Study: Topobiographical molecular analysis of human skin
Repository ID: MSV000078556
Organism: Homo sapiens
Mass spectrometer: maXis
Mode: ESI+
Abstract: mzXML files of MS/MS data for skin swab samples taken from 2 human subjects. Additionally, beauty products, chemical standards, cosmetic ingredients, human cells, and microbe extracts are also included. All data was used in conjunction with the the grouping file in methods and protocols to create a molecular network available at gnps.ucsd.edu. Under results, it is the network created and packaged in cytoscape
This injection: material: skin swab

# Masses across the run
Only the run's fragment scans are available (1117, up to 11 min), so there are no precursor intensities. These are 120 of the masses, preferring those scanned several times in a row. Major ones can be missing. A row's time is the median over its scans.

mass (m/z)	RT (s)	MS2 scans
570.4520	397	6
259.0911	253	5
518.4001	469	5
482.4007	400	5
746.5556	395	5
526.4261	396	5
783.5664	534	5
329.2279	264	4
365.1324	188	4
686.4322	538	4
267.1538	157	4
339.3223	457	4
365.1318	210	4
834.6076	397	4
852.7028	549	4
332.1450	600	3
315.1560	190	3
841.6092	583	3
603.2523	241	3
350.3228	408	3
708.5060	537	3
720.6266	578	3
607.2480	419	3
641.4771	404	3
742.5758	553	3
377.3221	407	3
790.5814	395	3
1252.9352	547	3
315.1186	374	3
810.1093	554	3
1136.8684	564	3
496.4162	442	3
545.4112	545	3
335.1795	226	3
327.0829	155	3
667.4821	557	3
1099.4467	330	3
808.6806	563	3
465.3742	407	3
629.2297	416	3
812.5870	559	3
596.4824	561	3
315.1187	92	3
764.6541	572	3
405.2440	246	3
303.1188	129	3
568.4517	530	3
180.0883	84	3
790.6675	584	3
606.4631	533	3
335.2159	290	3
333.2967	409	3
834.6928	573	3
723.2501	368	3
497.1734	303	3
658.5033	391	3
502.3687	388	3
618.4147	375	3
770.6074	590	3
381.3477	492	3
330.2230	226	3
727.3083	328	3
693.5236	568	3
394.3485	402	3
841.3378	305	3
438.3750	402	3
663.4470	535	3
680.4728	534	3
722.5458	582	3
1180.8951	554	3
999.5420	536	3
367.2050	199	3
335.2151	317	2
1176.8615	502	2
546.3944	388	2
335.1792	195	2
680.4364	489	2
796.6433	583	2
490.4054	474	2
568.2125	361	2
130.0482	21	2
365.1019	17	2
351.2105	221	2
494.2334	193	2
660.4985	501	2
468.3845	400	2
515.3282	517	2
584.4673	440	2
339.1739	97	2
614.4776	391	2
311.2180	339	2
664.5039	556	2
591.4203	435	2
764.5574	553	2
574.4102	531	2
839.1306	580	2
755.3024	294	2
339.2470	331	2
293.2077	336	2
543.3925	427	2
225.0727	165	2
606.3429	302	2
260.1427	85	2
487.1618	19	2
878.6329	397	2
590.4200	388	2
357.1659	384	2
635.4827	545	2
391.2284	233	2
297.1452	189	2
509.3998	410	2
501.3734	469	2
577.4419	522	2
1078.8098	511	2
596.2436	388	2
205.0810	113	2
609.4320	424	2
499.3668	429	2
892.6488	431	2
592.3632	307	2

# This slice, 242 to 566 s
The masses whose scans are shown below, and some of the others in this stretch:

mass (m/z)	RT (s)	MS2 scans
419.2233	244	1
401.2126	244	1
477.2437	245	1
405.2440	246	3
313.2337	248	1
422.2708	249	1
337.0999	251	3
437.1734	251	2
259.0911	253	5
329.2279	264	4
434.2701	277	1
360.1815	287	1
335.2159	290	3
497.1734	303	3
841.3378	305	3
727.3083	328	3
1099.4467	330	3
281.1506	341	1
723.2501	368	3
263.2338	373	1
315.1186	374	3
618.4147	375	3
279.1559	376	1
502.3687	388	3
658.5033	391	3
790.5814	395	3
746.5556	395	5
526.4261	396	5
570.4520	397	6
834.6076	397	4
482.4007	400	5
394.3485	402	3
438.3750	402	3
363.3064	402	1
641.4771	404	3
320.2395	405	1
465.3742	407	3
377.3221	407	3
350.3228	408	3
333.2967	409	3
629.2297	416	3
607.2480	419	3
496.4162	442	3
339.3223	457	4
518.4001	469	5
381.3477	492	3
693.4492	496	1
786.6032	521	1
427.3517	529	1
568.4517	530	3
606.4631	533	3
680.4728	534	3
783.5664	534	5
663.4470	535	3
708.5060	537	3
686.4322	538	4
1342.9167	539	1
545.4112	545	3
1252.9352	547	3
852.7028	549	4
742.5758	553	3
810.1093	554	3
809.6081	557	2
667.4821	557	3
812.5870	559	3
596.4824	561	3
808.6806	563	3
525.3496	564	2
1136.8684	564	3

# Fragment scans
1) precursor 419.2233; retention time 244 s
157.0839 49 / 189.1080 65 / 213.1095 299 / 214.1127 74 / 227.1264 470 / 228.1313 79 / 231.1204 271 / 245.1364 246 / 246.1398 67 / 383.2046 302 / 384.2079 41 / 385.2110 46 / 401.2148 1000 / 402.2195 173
Best ion formula, uncertain: C20H35O9+.
Assigned peaks: 157.0839 C8H13O3+; 213.1095 C11H17O4+; 227.1264 C12H19O4+ loss of C8H16O5; 231.1204 C11H19O5+ loss of C9H16O4; 245.1364 C12H21O5+ loss of C8H14O4; 383.2046 C20H31O7+ loss of 2 H2O; 401.2148 C20H33O8+ loss of H2O

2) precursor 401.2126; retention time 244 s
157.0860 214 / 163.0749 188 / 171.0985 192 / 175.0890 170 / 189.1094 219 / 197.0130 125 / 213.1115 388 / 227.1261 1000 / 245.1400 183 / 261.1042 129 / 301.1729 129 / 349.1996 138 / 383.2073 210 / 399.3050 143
[M+H]+ of C20H32O8; a weak lead is (AA-BD)2 cylic, O=C1CCCCC(=O)OCCCCOC(=O)CCCCC(=O)OCCCCO1 or something close to it. This scan alone may not settle the call.
Ranked candidates for C20H32O8 [M+H]+: (AA-BD)2 cylic, O=C1CCCCC(=O)OCCCCOC(=O)CCCCC(=O)OCCCCO1 (19%); 1,4,13,16-tetraoxacyclotetracosane-5,12,17,24-tetrone, O=C1CCCCCCC(=O)OCCOC(=O)CCCCCCC(=O)OCCO1 (8%); none of these (73%)
Assigned peaks: 157.0860 C8H13O3+; 163.0749 C10H11O2+; 189.1094 C9H17O4+; 213.1115 C11H17O4+ loss of C9H16O4; 227.1261 C12H19O4+ loss of C8H14O4; 383.2073 C20H31O7+ loss of H2O

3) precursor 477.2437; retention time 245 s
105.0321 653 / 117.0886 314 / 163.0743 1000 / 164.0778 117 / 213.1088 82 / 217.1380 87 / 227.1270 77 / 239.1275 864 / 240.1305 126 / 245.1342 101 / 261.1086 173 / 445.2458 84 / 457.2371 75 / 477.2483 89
Best ion formula, uncertain: C26H37O8+.
Assigned peaks: 105.0321 C7H5O+; 117.0886 C6H13O2+; 163.0743 C10H11O2+; 213.1088 C11H17O4+; 227.1270 C12H19O4+; 239.1275 C13H19O4+; 245.1342 C12H21O5+; 261.1086 C15H17O4+; 477.2483 precursor

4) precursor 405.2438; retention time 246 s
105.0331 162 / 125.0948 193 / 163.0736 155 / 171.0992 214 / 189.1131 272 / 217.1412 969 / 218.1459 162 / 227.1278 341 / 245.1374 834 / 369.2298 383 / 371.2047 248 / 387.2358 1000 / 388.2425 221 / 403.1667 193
Best ion formula, uncertain: C20H37O8+.
Assigned peaks: 105.0331 C7H5O+; 125.0948 C8H13O+; 163.0736 C10H11O2+; 171.0992 C9H15O3+; 189.1131 C9H17O4+; 217.1412 C11H21O4+ loss of C9H16O4; 227.1278 C12H19O4+ loss of C8H18O4; 245.1374 C12H21O5+ loss of C8H16O3; 371.2047 C19H31O7+; 387.2358 C20H35O7+ loss of H2O

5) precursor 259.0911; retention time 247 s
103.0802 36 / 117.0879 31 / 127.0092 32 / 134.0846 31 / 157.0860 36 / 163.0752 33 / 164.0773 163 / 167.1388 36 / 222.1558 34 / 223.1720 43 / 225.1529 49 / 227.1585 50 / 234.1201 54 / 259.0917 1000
Best ion formula, uncertain: C13H16NaO4+. This ion alone may not settle the call.

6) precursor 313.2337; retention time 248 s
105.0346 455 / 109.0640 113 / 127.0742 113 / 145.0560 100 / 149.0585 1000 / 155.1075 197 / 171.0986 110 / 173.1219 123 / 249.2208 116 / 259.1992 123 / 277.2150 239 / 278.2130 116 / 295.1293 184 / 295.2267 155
Best ion formula, uncertain: C18H33O4+. This scan alone may not settle the call.
Assigned peaks: 105.0346 C7H5O+; 109.0640 C7H9O+; 127.0742 C7H11O2+ loss of C11H22O2; 149.0585 C9H9O2+; 155.1075 C9H15O2+ loss of C9H18O2; 171.0986 C9H15O3+ loss of C9H18O; 249.2208 C17H29O+ loss of CH2O2 + H2O; 277.2150 C18H29O2+ loss of 2 H2O; 295.2267 C18H31O3+ loss of H2O

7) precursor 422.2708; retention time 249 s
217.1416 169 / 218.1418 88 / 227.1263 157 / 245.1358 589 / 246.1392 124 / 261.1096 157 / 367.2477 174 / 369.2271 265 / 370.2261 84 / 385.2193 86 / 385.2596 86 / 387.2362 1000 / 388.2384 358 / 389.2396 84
Ion C21H38F2NO5+, likely [M+NH4]+ of C21H34F2O5; structure open.
Ranked candidates for C21H34F2O5 [M+NH4]+: cobiprostone, CCC(C)CC(F)(F)C1(O)CCC2C(CC(=O)C2CCCCCCC(=O)O)O1 (47%); none of these (53%)
Assigned peaks: 217.1416 C11H21O4+; 261.1096 C12H18FO5+ loss of C9H20FN; 387.2362 C21H33F2O4+ loss of H2O + NH3

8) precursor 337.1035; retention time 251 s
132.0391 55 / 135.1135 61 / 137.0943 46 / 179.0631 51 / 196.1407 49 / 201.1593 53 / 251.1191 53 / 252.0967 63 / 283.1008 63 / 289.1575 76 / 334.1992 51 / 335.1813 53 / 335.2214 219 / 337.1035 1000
The ion is C18H18NaO5+. This ion alone may not settle the call.

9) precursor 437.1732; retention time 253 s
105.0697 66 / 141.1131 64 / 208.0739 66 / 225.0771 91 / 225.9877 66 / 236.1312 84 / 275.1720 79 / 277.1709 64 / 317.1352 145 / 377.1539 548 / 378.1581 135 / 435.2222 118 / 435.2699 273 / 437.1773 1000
Best ion formula, uncertain: C20H30NaO9+. This scan alone may not settle the call.

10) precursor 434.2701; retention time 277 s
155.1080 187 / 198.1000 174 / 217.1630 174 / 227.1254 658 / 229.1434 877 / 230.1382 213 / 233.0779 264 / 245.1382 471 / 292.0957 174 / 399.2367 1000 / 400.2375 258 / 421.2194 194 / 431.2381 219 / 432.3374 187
Best ion formula, uncertain: C21H40NO8+. This scan alone may not settle the call.
Assigned peaks: 227.1254 C12H19O4+; 229.1434 C12H21O4+; 230.1382 C11H20NO4+; 233.0779 C13H13O4+; 245.1382 C12H21O5+ loss of C9H19NO3; 399.2367 C21H35O7+ loss of H2O + NH3

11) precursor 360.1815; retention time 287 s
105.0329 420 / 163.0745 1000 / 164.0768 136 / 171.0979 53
[M+NH4]+ of C20H22O5; probably Di(propylene glycol) dibenzoate, CC(COCC(C)OC(=O)c1ccccc1)OC(=O)c1ccccc1 or a near isomer. Likely class: Benzene and substituted derivatives.
Ranked candidates for C20H22O5 [M+NH4]+: Di(propylene glycol) dibenzoate, CC(COCC(C)OC(=O)c1ccccc1)OC(=O)c1ccccc1 (29%); 2-(2-benzoyloxypropoxy)propyl benzoate, CC(COC(=O)c1ccccc1)OCC(C)OC(=O)c1ccccc1 (14%); 2-(1-benzoyloxypropan-2-yloxy)propyl benzoate, CC(COC(=O)c1ccccc1)OC(C)COC(=O)c1ccccc1 (6%); 3-(3-benzoyloxypropoxy)propyl benzoate, O=C(OCCCOCCCOC(=O)c1ccccc1)c1ccccc1 (4%); none of these (47%)
Assigned peaks: 105.0329 C7H5O+; 163.0745 C10H11O2+ loss of C10H15NO3

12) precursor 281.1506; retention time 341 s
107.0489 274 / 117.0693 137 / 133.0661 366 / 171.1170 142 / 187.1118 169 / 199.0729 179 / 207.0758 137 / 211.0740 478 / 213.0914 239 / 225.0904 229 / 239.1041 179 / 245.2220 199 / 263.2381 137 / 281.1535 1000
Best ion formula, uncertain: C19H21O2+. This scan alone may not settle the call.

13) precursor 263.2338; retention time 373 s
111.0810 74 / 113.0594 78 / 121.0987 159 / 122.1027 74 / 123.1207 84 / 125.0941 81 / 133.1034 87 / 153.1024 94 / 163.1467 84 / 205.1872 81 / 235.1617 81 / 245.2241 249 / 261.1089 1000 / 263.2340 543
Best ion formula, uncertain: C18H31O+. This scan alone may not settle the call.

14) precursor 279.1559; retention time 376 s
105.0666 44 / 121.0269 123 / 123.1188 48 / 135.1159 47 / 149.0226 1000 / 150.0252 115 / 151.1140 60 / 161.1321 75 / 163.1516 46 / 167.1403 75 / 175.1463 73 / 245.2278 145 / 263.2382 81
Ion C16H23O4+, likely [M+H]+ of C16H22O4; structure open. Likely class: Benzene and substituted derivatives. This scan alone may not settle the call.
Ranked candidates for C16H22O4 [M+H]+: Dibutyl phthalate, CCCCOC(=O)c1ccccc1C(=O)OCCCC (8%); Diisobutyl phthalate, CC(C)COC(=O)c1ccccc1C(=O)OCC(C)C (4%); Octyl hydrogen phthalate, CCCCCCCCOC(=O)c1ccccc1C(=O)O (4%); Butyl isobutyl phthalate, CCCCOC(=O)c1ccccc1C(=O)OCC(C)C (3%); none of these (81%)
Assigned peaks: 121.0269 C7H5O2+ loss of C9H18O2; 135.1159 C10H15+ loss of C6H8O4; 149.0226 C8H5O3+ loss of C8H18O; 161.1321 C12H17+ loss of C4H6O4; 167.1403 C11H19O+ loss of C5H4O3; 175.1463 C13H19+ loss of C3H4O4

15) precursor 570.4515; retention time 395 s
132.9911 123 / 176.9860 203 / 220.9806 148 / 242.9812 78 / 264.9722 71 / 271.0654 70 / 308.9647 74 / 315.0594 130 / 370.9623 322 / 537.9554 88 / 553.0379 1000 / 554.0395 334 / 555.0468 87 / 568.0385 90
Best ion formula, uncertain: C29H64NO9+. This scan alone may not settle the call. Much of the strong signal is not assigned to this ion.

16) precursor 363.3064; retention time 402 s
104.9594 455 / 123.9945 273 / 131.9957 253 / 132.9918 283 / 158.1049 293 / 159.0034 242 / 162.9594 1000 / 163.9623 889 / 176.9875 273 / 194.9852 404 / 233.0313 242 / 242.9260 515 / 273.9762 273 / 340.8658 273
Best ion formula, uncertain: C20H43O5+. This scan alone may not settle the call. Much of the strong signal is not assigned to this ion.

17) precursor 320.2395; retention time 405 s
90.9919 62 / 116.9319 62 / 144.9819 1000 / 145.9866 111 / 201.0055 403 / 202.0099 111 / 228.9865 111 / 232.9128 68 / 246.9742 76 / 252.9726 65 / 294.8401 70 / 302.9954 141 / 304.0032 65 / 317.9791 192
Best ion formula, uncertain: C16H34NO5+. This scan alone may not settle the call. Much of the strong signal is not assigned to this ion.

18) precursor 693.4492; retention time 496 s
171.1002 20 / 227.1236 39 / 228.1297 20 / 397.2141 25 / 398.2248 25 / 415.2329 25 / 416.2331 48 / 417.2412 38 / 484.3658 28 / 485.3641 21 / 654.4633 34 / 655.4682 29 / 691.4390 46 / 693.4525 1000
Best ion formula, uncertain: C37H66NaO10+.
Assigned peaks: 227.1236 C10H20NaO4+; 397.2141 C19H34NaO7+; 415.2329 C21H35O8+; 693.4525 precursor

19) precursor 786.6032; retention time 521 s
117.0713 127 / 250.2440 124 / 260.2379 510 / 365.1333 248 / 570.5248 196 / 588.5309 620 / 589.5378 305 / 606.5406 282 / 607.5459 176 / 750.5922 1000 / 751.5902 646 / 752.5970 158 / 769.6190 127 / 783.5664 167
A weak lead: HexCer 38:2;O4, C44H83NO10, [M+H]+.
Assigned peaks: 260.2379 C18H30N+; 588.5309 C38H70NO3+ loss of C6H14O7; 606.5406 C38H72NO4+ loss of C6H12O6; 607.5459 C42H71O2+; 750.5922 C44H80NO8+ loss of 2 H2O

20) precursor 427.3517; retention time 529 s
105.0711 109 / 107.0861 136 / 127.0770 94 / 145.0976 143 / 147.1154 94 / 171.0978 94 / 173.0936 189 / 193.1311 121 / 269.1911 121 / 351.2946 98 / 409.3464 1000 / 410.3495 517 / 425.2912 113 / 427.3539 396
Best ion formula, uncertain: C29H47O2+. This scan alone may not settle the call.
Assigned peaks: 105.0711 C8H9+; 107.0861 C8H11+; 147.1154 C11H15+; 173.0936 C12H13O+; 269.1911 C19H25O+ loss of C10H22O; 409.3464 C29H45O+ loss of H2O; 427.3539 precursor

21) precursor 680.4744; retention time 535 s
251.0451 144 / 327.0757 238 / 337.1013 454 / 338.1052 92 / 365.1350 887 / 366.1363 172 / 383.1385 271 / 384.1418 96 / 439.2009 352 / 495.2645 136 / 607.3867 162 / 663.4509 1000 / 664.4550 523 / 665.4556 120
Tentatively Tris(2,4-di-tert-butylphenyl)phosphate, CC(C)(C)c1ccc(OP(=O)(Oc2ccc(C(C)(C)C)cc2C(C)(C)C)Oc2ccc(C(C)(C)C)cc2C(C)(C)C)c(C(C)(C)C)c1 (C42H63O4P, [M+NH4]+). This scan alone may not settle the call.
Ranked candidates for C42H63O4P [M+NH4]+: Tris(2,4-di-tert-butylphenyl)phosphate, CC(C)(C)c1ccc(OP(=O)(Oc2ccc(C(C)(C)C)cc2C(C)(C)C)Oc2ccc(C(C)(C)C)cc2C(C)(C)C)c(C(C)(C)C)c1 (57%); none of these (43%)
Assigned peaks: 383.1385 C22H24O4P+; 439.2009 C26H32O4P+; 495.2645 C30H40O4P+ loss of C12H27N; 607.3867 C38H56O4P+ loss of C4H11N; 663.4509 C42H64O4P+ loss of NH3

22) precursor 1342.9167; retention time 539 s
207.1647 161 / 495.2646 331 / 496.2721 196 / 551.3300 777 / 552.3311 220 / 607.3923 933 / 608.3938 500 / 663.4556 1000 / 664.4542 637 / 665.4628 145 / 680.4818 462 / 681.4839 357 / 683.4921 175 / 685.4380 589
Comes out with scan 21, and together they fit one molecule, C42H63O4P, as [M+NH4]+ there and [2M+NH4]+ here. That would make the ion C84H130NO8P2+.

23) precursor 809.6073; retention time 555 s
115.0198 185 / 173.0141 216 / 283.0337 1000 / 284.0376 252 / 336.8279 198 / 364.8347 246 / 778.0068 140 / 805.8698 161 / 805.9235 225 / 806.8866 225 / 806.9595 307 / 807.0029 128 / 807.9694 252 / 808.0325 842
Best ion formula, uncertain: C42H86N2O10P+. This scan alone may not settle the call.

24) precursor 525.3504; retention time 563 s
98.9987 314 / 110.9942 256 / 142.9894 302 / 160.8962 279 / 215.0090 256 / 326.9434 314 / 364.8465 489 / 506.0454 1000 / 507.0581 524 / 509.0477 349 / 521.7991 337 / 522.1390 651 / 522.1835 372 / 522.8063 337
Best ion formula, uncertain: C31H50NaO5+. This ion alone may not settle the call. Much of the strong signal is not assigned to this ion.

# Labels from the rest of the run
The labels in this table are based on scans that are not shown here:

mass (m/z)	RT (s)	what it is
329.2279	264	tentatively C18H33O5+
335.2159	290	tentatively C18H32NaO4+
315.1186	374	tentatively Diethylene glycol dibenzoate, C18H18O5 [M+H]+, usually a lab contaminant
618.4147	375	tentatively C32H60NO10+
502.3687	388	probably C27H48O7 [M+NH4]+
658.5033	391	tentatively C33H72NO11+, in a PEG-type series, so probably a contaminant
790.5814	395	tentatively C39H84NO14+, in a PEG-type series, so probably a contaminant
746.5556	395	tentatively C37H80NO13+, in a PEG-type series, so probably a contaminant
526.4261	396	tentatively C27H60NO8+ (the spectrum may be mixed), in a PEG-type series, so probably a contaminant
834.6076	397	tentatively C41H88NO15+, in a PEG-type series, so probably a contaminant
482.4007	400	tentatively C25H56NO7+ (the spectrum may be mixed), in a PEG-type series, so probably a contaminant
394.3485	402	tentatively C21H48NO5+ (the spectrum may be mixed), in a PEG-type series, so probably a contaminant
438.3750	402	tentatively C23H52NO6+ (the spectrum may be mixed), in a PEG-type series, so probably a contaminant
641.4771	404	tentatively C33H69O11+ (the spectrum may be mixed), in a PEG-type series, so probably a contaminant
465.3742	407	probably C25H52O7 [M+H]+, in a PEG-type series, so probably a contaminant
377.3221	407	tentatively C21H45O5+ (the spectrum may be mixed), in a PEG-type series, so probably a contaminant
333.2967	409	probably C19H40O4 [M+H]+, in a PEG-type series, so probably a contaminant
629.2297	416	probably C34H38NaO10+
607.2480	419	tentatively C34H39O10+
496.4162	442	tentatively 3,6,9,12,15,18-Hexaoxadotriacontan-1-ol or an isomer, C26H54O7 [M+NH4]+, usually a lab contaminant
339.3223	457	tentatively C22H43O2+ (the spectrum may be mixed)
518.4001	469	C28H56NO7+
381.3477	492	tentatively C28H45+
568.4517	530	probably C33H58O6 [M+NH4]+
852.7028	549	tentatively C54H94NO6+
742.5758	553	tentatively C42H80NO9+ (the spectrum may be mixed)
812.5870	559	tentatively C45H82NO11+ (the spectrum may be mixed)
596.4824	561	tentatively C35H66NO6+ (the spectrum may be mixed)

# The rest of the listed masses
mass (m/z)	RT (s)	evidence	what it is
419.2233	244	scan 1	tentatively C20H35O9+
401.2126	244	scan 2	tentatively (AA-BD)2 cylic or an isomer, C20H32O8 [M+H]+, usually a lab contaminant
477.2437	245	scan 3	tentatively C26H37O8+
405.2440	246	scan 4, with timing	tentatively C20H37O8+, though it may just be [M+H]+ of the molecule that gives 422.2708 (C21H34F2O5)
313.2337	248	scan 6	tentatively C18H33O4+
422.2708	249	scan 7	probably C21H34F2O5 [M+NH4]+
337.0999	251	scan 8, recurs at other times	probably C18H18NaO5+ (perhaps background, or a peak's tail)
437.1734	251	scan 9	tentatively C20H30NaO9+
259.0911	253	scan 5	tentatively C13H16NaO4+
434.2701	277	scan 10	tentatively C21H40NO8+
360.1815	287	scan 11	likely Di(propylene glycol) dibenzoate or an isomer, C20H22O5 [M+NH4]+, usually a lab contaminant
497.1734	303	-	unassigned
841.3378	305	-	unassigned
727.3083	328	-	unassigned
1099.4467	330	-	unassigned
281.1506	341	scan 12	tentatively C19H21O2+
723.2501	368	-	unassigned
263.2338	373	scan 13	tentatively C18H31O+
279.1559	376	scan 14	probably C16H22O4 [M+H]+
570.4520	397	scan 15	tentatively C29H64NO9+ (the spectrum may be mixed), in a PEG-type series, so probably a contaminant
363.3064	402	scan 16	tentatively C20H43O5+ (the spectrum may be mixed)
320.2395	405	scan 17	tentatively C16H34NO5+ (the spectrum may be mixed)
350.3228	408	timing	probably [M+NH4]+ of the molecule that gives 333.2967 (C19H40O4), in a PEG-type series, so probably a contaminant
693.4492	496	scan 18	tentatively C37H66NaO10+
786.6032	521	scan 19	tentatively HexCer 38:2;O4, C44H83NO10 [M+H]+
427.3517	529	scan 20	tentatively C29H47O2+
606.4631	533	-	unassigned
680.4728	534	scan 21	tentatively Tris(2,4-di-tert-butylphenyl)phosphate, C42H63O4P [M+NH4]+, usually a lab contaminant
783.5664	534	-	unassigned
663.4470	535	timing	probably [M+H]+ of the molecule that gives 680.4728 (tentatively Tris(2,4-di-tert-butylphenyl)phosphate), usually a lab contaminant
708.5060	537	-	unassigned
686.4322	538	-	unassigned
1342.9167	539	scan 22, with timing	probably [2M+NH4]+ of the molecule that gives 680.4728 (tentatively Tris(2,4-di-tert-butylphenyl)phosphate), usually a lab contaminant
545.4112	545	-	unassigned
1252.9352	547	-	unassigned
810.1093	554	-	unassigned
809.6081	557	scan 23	tentatively C42H86N2O10P+
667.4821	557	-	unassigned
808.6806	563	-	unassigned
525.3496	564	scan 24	tentatively C31H50NaO5+ (the spectrum may be mixed)
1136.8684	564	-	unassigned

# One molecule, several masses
- At 409 s, 2 masses probably come from one molecule, C19H40O4, in a PEG-type series, so probably a contaminant: 333.2967 [M+H]+ and 350.3228 [M+NH4]+.
- At 534 s, 3 masses probably come from one molecule, tentatively Tris(2,4-di-tert-butylphenyl)phosphate (C42H63O4P), usually a lab contaminant: 680.4728 [M+NH4]+, 663.4470 [M+H]+ and 1342.9167 [2M+NH4]+.